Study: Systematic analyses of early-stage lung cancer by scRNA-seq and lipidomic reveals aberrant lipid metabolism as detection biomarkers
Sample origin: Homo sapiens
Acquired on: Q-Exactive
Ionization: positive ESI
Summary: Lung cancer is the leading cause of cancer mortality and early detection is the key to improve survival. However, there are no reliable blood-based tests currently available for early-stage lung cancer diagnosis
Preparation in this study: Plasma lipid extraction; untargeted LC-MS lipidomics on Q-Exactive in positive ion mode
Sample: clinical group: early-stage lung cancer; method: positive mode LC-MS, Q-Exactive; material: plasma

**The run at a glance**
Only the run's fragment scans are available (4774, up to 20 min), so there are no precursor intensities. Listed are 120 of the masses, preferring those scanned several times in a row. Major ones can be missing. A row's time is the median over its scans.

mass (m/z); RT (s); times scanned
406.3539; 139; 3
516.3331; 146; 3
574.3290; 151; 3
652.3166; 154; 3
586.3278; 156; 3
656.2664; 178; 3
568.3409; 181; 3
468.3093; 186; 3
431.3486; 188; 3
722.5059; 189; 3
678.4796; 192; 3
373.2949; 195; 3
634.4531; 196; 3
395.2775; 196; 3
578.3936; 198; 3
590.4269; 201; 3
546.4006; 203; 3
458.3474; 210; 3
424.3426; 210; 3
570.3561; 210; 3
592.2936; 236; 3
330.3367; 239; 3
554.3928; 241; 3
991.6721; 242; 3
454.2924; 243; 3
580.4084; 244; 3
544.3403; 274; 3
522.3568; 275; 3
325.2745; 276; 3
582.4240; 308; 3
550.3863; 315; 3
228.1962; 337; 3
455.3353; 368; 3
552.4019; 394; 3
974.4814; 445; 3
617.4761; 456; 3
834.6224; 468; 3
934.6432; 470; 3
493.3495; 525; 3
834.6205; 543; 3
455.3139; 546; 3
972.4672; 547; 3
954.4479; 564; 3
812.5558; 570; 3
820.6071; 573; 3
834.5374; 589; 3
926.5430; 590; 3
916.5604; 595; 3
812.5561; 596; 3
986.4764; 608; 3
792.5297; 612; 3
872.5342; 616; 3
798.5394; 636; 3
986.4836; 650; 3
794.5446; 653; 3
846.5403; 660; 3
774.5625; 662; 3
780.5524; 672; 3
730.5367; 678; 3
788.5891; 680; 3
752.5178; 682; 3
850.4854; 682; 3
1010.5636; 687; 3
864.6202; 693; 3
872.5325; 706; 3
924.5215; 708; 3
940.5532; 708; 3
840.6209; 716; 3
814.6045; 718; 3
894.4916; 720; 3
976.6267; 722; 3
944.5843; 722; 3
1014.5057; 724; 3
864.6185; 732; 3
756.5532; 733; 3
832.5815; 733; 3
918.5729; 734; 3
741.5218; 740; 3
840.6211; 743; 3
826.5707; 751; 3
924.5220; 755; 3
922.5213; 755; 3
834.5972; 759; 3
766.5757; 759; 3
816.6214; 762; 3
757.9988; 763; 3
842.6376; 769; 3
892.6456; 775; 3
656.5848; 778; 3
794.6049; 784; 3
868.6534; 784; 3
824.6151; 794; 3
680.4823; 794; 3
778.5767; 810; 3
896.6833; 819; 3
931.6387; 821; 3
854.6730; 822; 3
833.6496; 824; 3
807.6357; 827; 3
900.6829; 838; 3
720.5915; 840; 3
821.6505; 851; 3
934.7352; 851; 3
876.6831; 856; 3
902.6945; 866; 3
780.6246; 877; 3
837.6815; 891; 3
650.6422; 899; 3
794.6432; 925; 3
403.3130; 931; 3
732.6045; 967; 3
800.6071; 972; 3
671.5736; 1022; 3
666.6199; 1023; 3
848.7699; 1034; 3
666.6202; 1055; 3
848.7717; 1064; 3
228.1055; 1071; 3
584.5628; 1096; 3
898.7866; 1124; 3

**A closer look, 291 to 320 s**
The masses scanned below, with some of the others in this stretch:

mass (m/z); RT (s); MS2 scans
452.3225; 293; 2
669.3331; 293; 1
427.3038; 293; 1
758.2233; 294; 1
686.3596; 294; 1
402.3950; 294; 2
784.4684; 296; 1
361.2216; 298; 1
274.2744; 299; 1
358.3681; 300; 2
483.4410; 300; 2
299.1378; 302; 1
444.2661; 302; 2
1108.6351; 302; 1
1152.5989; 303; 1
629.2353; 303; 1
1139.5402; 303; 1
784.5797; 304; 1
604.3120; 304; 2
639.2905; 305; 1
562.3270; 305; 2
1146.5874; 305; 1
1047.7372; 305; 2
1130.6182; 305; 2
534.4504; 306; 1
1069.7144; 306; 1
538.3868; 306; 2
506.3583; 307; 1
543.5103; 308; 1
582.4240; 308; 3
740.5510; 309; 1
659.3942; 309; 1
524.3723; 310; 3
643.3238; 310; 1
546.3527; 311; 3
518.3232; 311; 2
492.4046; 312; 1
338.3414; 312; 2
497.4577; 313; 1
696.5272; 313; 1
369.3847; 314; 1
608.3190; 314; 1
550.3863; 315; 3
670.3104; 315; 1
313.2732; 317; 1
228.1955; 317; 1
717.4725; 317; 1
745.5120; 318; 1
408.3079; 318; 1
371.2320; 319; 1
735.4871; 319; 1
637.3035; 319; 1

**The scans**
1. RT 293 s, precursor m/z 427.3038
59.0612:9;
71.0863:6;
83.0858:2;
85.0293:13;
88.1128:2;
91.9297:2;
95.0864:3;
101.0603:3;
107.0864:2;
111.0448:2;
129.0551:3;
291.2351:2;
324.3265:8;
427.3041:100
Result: C22H44NaO6+; most likely C22H44O6 as [M+Na]+. No structure assigned. Class: Glycerolipids. Another ion of the same compound would help confirm this.

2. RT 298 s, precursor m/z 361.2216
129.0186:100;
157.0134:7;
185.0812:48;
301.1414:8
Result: [M+H]+, C18H32O7, CCCCOC(=O)CC(O)(CC(=O)OCCCC)C(=O)OCCCC, Tributyl citrate [level 2]

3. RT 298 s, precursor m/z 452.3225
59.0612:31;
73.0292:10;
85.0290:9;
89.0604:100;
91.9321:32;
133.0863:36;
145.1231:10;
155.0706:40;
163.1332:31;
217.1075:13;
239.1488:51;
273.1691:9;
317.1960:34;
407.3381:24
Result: Best ion formula, uncertain: C22H46NO8+.

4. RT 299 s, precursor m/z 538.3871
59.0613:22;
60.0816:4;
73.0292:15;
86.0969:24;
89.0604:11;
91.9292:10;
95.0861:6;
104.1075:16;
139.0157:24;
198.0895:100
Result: C27H57NO7P+; most likely C27H56NO7P as [M+H]+. No structure assigned. Class: Glycerophospholipids.
Possible structures (probability): 12% CCCCCCCCCCCCCCCCOCC(COP(=O)(OC)OCC[N+](C)(C)C)OC(C)=O as [M]+ | 5% CCCCCCCCCCCCCCCCCC(=O)OCC(O)COP(=O)([O-])OCCC[N+](C)(C)C as [M+H]+ | 3% CCCCCCCCCCCCCCCCCC(=O)OCC(COP(=O)(O)OCC[N+](C)(C)C)OC as [M+H]+ | 80% something else

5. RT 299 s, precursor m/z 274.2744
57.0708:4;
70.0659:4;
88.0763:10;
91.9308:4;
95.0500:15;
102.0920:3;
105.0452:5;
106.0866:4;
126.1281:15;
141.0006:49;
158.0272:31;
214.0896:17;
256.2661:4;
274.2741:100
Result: The ion is C16H36NO2+.

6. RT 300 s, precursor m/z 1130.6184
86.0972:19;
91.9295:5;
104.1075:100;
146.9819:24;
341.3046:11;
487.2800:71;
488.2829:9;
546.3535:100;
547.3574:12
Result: Fragments with one fitting formula: 104.1075 C5H14NO+, 86.0972 C5H12N+. No formula scored well. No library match.

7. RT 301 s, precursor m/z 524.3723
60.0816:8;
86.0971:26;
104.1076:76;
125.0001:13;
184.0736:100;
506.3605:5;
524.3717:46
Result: Level 3: LPC 18:0 | C26H54NO7P | [M+H]+.

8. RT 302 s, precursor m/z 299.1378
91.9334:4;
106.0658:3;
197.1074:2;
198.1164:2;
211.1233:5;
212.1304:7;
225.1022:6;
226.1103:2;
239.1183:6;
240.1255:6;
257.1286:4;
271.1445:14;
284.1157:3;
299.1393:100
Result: Mass differences fit CO to 271.1445, C2H2O to 257.1286, C2H4O2 to 239.1183. C17H19N2O3+; most likely C17H18N2O3 as [M+H]+. No structure assigned.

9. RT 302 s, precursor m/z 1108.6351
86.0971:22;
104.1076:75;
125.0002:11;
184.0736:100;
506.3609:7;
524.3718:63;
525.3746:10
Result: Fragments with one fitting formula: 104.1076 C5H14NO+, 86.0971 C5H12N+. No formula scored well. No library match.

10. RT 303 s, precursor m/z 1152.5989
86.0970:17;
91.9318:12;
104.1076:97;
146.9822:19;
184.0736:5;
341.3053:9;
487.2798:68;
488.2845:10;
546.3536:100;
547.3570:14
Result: Fragments with one fitting formula: 104.1076 C5H14NO+, 86.0970 C5H12N+. No formula scored well. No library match.

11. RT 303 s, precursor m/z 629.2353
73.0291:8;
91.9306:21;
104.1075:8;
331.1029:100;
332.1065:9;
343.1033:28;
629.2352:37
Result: Fragments with one fitting formula: 104.1075 C5H14NO+, 73.0291 C3H5O2+. No formula scored well. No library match.

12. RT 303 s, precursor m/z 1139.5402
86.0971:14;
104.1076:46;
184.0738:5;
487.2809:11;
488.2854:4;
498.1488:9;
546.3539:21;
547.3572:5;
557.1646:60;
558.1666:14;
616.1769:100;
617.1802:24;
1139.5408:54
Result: Fragments with one fitting formula: 104.1076 C5H14NO+, 86.0971 C5H12N+. No formula scored well. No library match.

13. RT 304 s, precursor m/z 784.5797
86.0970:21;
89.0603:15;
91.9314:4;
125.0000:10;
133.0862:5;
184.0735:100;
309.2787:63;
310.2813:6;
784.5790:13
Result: Fragments with one fitting formula: 89.0603 C4H9O2+, 86.0970 C5H12N+. No formula scored well. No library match.

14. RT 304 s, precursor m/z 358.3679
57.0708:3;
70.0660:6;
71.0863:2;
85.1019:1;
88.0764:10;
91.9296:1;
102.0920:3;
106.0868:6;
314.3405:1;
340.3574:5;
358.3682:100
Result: The ion is C22H48NO2+.

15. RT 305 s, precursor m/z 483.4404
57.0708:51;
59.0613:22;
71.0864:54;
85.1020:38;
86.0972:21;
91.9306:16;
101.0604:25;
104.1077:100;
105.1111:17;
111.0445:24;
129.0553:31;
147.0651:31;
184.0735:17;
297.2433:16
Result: Fragments with one fitting formula: 104.1077 C5H14NO+, 85.1020 C6H13+, 71.0864 C5H11+, 59.0613 C2H7N2+, 57.0708 C4H9+. No formula scored well. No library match.

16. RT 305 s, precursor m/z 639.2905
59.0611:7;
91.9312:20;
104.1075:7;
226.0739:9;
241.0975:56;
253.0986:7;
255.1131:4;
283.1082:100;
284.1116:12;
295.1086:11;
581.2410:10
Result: Fragments with one fitting formula: 104.1075 C5H14NO+, 59.0611 C2H7N2+. No formula scored well. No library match.

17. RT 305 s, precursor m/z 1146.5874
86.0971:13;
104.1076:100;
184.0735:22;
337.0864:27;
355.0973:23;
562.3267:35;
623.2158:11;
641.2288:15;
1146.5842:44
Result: Fragments with one fitting formula: 104.1076 C5H14NO+, 86.0971 C5H12N+. No formula scored well. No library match.

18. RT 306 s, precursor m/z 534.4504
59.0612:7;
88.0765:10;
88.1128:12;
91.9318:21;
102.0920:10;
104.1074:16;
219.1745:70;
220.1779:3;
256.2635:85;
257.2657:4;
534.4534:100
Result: Fragments with one fitting formula: 104.1074 C5H14NO+, 88.1128 C5H14N+, 88.0765 C4H10NO+. Tentative formulas, best first: C33H60NO4+ 0.69. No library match.

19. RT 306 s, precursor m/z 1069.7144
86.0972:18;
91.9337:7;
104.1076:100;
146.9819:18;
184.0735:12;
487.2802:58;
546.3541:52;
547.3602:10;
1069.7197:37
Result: Assigned ions: 104.1076 C5H14NO+, 86.0972 C5H12N+. The ion is C52H108N2NaO14P2+.

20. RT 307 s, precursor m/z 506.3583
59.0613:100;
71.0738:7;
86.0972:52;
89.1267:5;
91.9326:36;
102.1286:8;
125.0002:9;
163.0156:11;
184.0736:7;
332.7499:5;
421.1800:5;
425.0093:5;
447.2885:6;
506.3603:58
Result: Best ion formula, uncertain: C26H53NO6P+. Much of the strong signal is not assigned to this ion.

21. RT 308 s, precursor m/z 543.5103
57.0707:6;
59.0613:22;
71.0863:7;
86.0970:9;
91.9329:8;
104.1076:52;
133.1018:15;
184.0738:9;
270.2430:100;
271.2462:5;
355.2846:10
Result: Fragments with one fitting formula: 133.1018 C10H13+, 104.1076 C5H14NO+, 86.0970 C5H12N+, 71.0863 C5H11+, 59.0613 C2H7N2+. Tentative formulas, best first: C32H67N2O4+ 0.61. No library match.

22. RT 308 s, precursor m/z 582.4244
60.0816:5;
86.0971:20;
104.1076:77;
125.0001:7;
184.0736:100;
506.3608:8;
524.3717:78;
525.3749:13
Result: Fragments with one fitting formula: 104.1076 C5H14NO+, 86.0971 C5H12N+, 60.0816 C3H10N+. No formula scored well. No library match.

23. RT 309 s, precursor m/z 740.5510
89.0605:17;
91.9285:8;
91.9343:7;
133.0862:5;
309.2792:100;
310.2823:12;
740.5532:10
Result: Fragment formulas: 309.2792 C20H37O2+, 133.0862 C6H13O3+, 89.0605 C4H9O2+. C38H78NO12+; most likely C38H74O12 as [M+NH4]+. No structure assigned. Class: Fatty Acyls.
Possible structures for C38H74O12 [M+NH4]+ (probability): 22% CCCCCCCCC=CCCCCCCCC(=O)OCCOCCOCCOCCOCCOCCOCCOCCOCCOCCO (in silico) | 78% something else

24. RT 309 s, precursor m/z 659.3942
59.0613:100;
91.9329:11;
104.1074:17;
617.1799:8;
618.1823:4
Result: Fragments with one fitting formula: 104.1074 C5H14NO+, 59.0613 C2H7N2+. No formula scored well. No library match.

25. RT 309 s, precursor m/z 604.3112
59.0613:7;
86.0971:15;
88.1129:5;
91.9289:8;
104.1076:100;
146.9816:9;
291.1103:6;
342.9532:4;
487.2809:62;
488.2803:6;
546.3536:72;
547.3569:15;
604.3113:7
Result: Fragments with one fitting formula: 104.1076 C5H14NO+, 88.1129 C5H14N+, 86.0971 C5H12N+, 59.0613 C2H7N2+. No formula scored well. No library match.

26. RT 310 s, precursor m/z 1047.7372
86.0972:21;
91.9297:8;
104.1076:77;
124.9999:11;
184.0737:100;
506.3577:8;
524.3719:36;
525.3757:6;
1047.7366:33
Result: Fragments: 104.1076 C5H14NO+, 86.0972 C5H12N+. The ion is C52H109N2O14P2+.

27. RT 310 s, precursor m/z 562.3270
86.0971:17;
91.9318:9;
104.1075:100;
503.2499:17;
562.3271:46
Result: Tentatively the lipid LPC 18:0 (C26H54NO7P, [M+K]+).

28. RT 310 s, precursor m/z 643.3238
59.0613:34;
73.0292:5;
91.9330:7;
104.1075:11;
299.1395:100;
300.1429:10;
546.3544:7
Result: Fragments with one fitting formula: 104.1075 C5H14NO+, 73.0292 C3H5O2+, 59.0613 C2H7N2+. No formula scored well. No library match.

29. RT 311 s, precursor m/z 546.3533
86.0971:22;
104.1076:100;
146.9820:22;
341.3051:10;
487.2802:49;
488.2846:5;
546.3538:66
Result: The ion is C26H54NNaO7P+. Class: Glycerophospholipids.

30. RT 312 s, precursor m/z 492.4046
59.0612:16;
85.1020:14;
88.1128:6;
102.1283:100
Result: Best ion formula, uncertain: C30H54NO4+.

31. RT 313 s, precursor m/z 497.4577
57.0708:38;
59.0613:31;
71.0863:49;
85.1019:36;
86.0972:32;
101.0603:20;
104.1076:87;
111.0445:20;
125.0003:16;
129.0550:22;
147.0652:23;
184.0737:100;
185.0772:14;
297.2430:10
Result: Fragments with one fitting formula: 104.1076 C5H14NO+, 86.0972 C5H12N+, 85.1019 C6H13+, 71.0863 C5H11+, 57.0708 C4H9+. No formula scored well. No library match.

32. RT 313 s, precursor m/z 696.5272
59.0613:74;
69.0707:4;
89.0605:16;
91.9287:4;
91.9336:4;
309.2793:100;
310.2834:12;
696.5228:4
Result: [M+NH4]+ of C36H70O11; a weak lead is CCCCCCCCC=CCCCCCCCC(=O)OCCOCCOCCOCCOCCOCCOCCOCCOCCO or something close to it. Class: Fatty Acyls.

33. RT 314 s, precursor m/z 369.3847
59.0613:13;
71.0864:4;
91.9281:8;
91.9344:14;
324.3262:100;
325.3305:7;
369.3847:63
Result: [M+H]+ of C23H48N2O; probably Stearamidopropyl dimethylamine, CCCCCCCCCCCCCCCCCC(=O)NCCCN(C)C or a near isomer. Class: Fatty Acyls.

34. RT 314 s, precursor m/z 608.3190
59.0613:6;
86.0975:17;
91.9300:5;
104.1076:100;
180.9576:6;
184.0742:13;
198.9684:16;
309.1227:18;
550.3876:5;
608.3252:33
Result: Best ion formula, uncertain: C28H51NO11P+.
Possible structures for C28H50NO11P [M+H]+ (probability): 25% 2-(prostaglandin G2)-glycero-3-phosphocholine, CCCCCC(C=CC1C2CC(OO2)C1CC=CCCCC(=O)OC(CO)COP(=O)([O-])OCC[N+](C)(C)C)OO | 6% CCCCCC(O)C=CC1C(O)CC(O)C1CC=CCC(=O)OC(COC(C)=O)COP(=O)([O-])OCC[N+](C)(C)C | 5% CCCCCC(O)C=CC1C(O)CC(O)C1CC=CCC(=O)OCC(COP(=O)([O-])OCC[N+](C)(C)C)OC(C)=O | 64% something else

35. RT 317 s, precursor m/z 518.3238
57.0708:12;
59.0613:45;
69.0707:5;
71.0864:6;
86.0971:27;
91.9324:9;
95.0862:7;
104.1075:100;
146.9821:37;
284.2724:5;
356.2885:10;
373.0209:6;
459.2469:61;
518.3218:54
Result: Tentatively the lipid LPC 16:0 (C24H50NO7P, [M+Na]+).

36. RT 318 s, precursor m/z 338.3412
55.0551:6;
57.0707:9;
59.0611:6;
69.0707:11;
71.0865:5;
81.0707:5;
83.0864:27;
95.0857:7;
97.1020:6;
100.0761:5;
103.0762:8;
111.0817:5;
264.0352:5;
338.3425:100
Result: Fragments: 95.0857 C7H11+, 83.0864 C6H11+, 69.0707 C5H9+, 57.0707 C4H9+. C22H44NO+; most likely C22H43NO as [M+H]+. No structure assigned.

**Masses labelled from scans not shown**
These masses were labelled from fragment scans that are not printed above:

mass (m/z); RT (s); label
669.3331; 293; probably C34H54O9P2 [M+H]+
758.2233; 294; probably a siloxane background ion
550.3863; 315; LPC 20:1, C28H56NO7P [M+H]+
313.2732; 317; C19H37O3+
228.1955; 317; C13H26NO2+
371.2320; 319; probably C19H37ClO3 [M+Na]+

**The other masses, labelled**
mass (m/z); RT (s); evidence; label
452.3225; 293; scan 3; tentatively C22H46NO8+
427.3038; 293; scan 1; probably C22H44O6 [M+Na]+
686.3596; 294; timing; probably [M+NH4]+ of the molecule that gives 669.3331 (C34H54O9P2)
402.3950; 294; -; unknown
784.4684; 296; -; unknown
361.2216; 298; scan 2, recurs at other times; putatively Tributyl citrate, C18H32O7 [M+H]+, usually a lab contaminant (perhaps background, or a peak's tail)
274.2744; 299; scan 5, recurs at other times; probably C16H36NO2+ (perhaps background, or a peak's tail)
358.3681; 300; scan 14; C22H48NO2+
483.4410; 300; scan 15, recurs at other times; unknown (perhaps background, or a peak's tail)
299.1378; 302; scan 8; probably C17H18N2O3 [M+H]+
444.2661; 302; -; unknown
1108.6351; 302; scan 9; unknown
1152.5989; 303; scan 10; unknown
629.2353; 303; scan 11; unknown
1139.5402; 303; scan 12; unknown
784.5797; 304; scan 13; unknown
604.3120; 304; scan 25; unknown
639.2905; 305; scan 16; unknown
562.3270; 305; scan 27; tentatively LPC 18:0, C26H54NO7P [M+K]+
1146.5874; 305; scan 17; unknown
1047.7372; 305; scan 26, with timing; probably [2M+H]+ of the molecule that gives 562.3270 (tentatively LPC 18:0)
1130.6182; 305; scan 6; unknown
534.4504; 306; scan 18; unknown
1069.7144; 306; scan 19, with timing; probably [2M+Na]+ of the molecule that gives 562.3270 (tentatively LPC 18:0)
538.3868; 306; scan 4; probably C27H56NO7P [M+H]+
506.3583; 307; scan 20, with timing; probably [M+H-H2O]+ of the molecule that gives 562.3270 (tentatively LPC 18:0)
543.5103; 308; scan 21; unknown
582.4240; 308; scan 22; unknown
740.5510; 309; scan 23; probably C38H74O12 [M+NH4]+
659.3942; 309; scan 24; unknown
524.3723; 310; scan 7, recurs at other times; LPC 18:0, C26H54NO7P [M+H]+ (perhaps background, or a peak's tail)
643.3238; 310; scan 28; unknown
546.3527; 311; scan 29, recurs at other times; C26H54NNaO7P+ (perhaps background, or a peak's tail)
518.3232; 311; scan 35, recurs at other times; tentatively LPC 16:0, C24H50NO7P [M+Na]+ (perhaps background, or a peak's tail)
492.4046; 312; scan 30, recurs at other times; tentatively C30H54NO4+ (perhaps background, or a peak's tail)
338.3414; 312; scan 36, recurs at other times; probably C22H43NO [M+H]+ (perhaps background, or a peak's tail)
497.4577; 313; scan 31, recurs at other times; unknown (perhaps background, or a peak's tail)
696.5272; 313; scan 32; tentatively CCCCCCCCC=CCCCCCCCC(=O)OCCOCCOCCOCCOCCOCCOCCOCCOCCO or an isomer, C36H70O11 [M+NH4]+, usually a lab contaminant
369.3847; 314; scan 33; likely Stearamidopropyl dimethylamine or an isomer, C23H48N2O [M+H]+, usually a lab contaminant
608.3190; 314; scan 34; tentatively C28H51NO11P+
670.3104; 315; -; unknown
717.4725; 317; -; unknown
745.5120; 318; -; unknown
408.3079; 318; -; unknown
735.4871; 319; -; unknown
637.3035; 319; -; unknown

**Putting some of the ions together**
- At 293 s, 2 masses probably come from one molecule, C34H54O9P2: 669.3331 [M+H]+ and 686.3596 [M+NH4]+.
- At 305 s, 4 masses probably come from one molecule, tentatively LPC 18:0 (C26H54NO7P): 562.3270 [M+K]+, 506.3583 [M+H-H2O]+, 1047.7372 [2M+H]+ and 1069.7144 [2M+Na]+.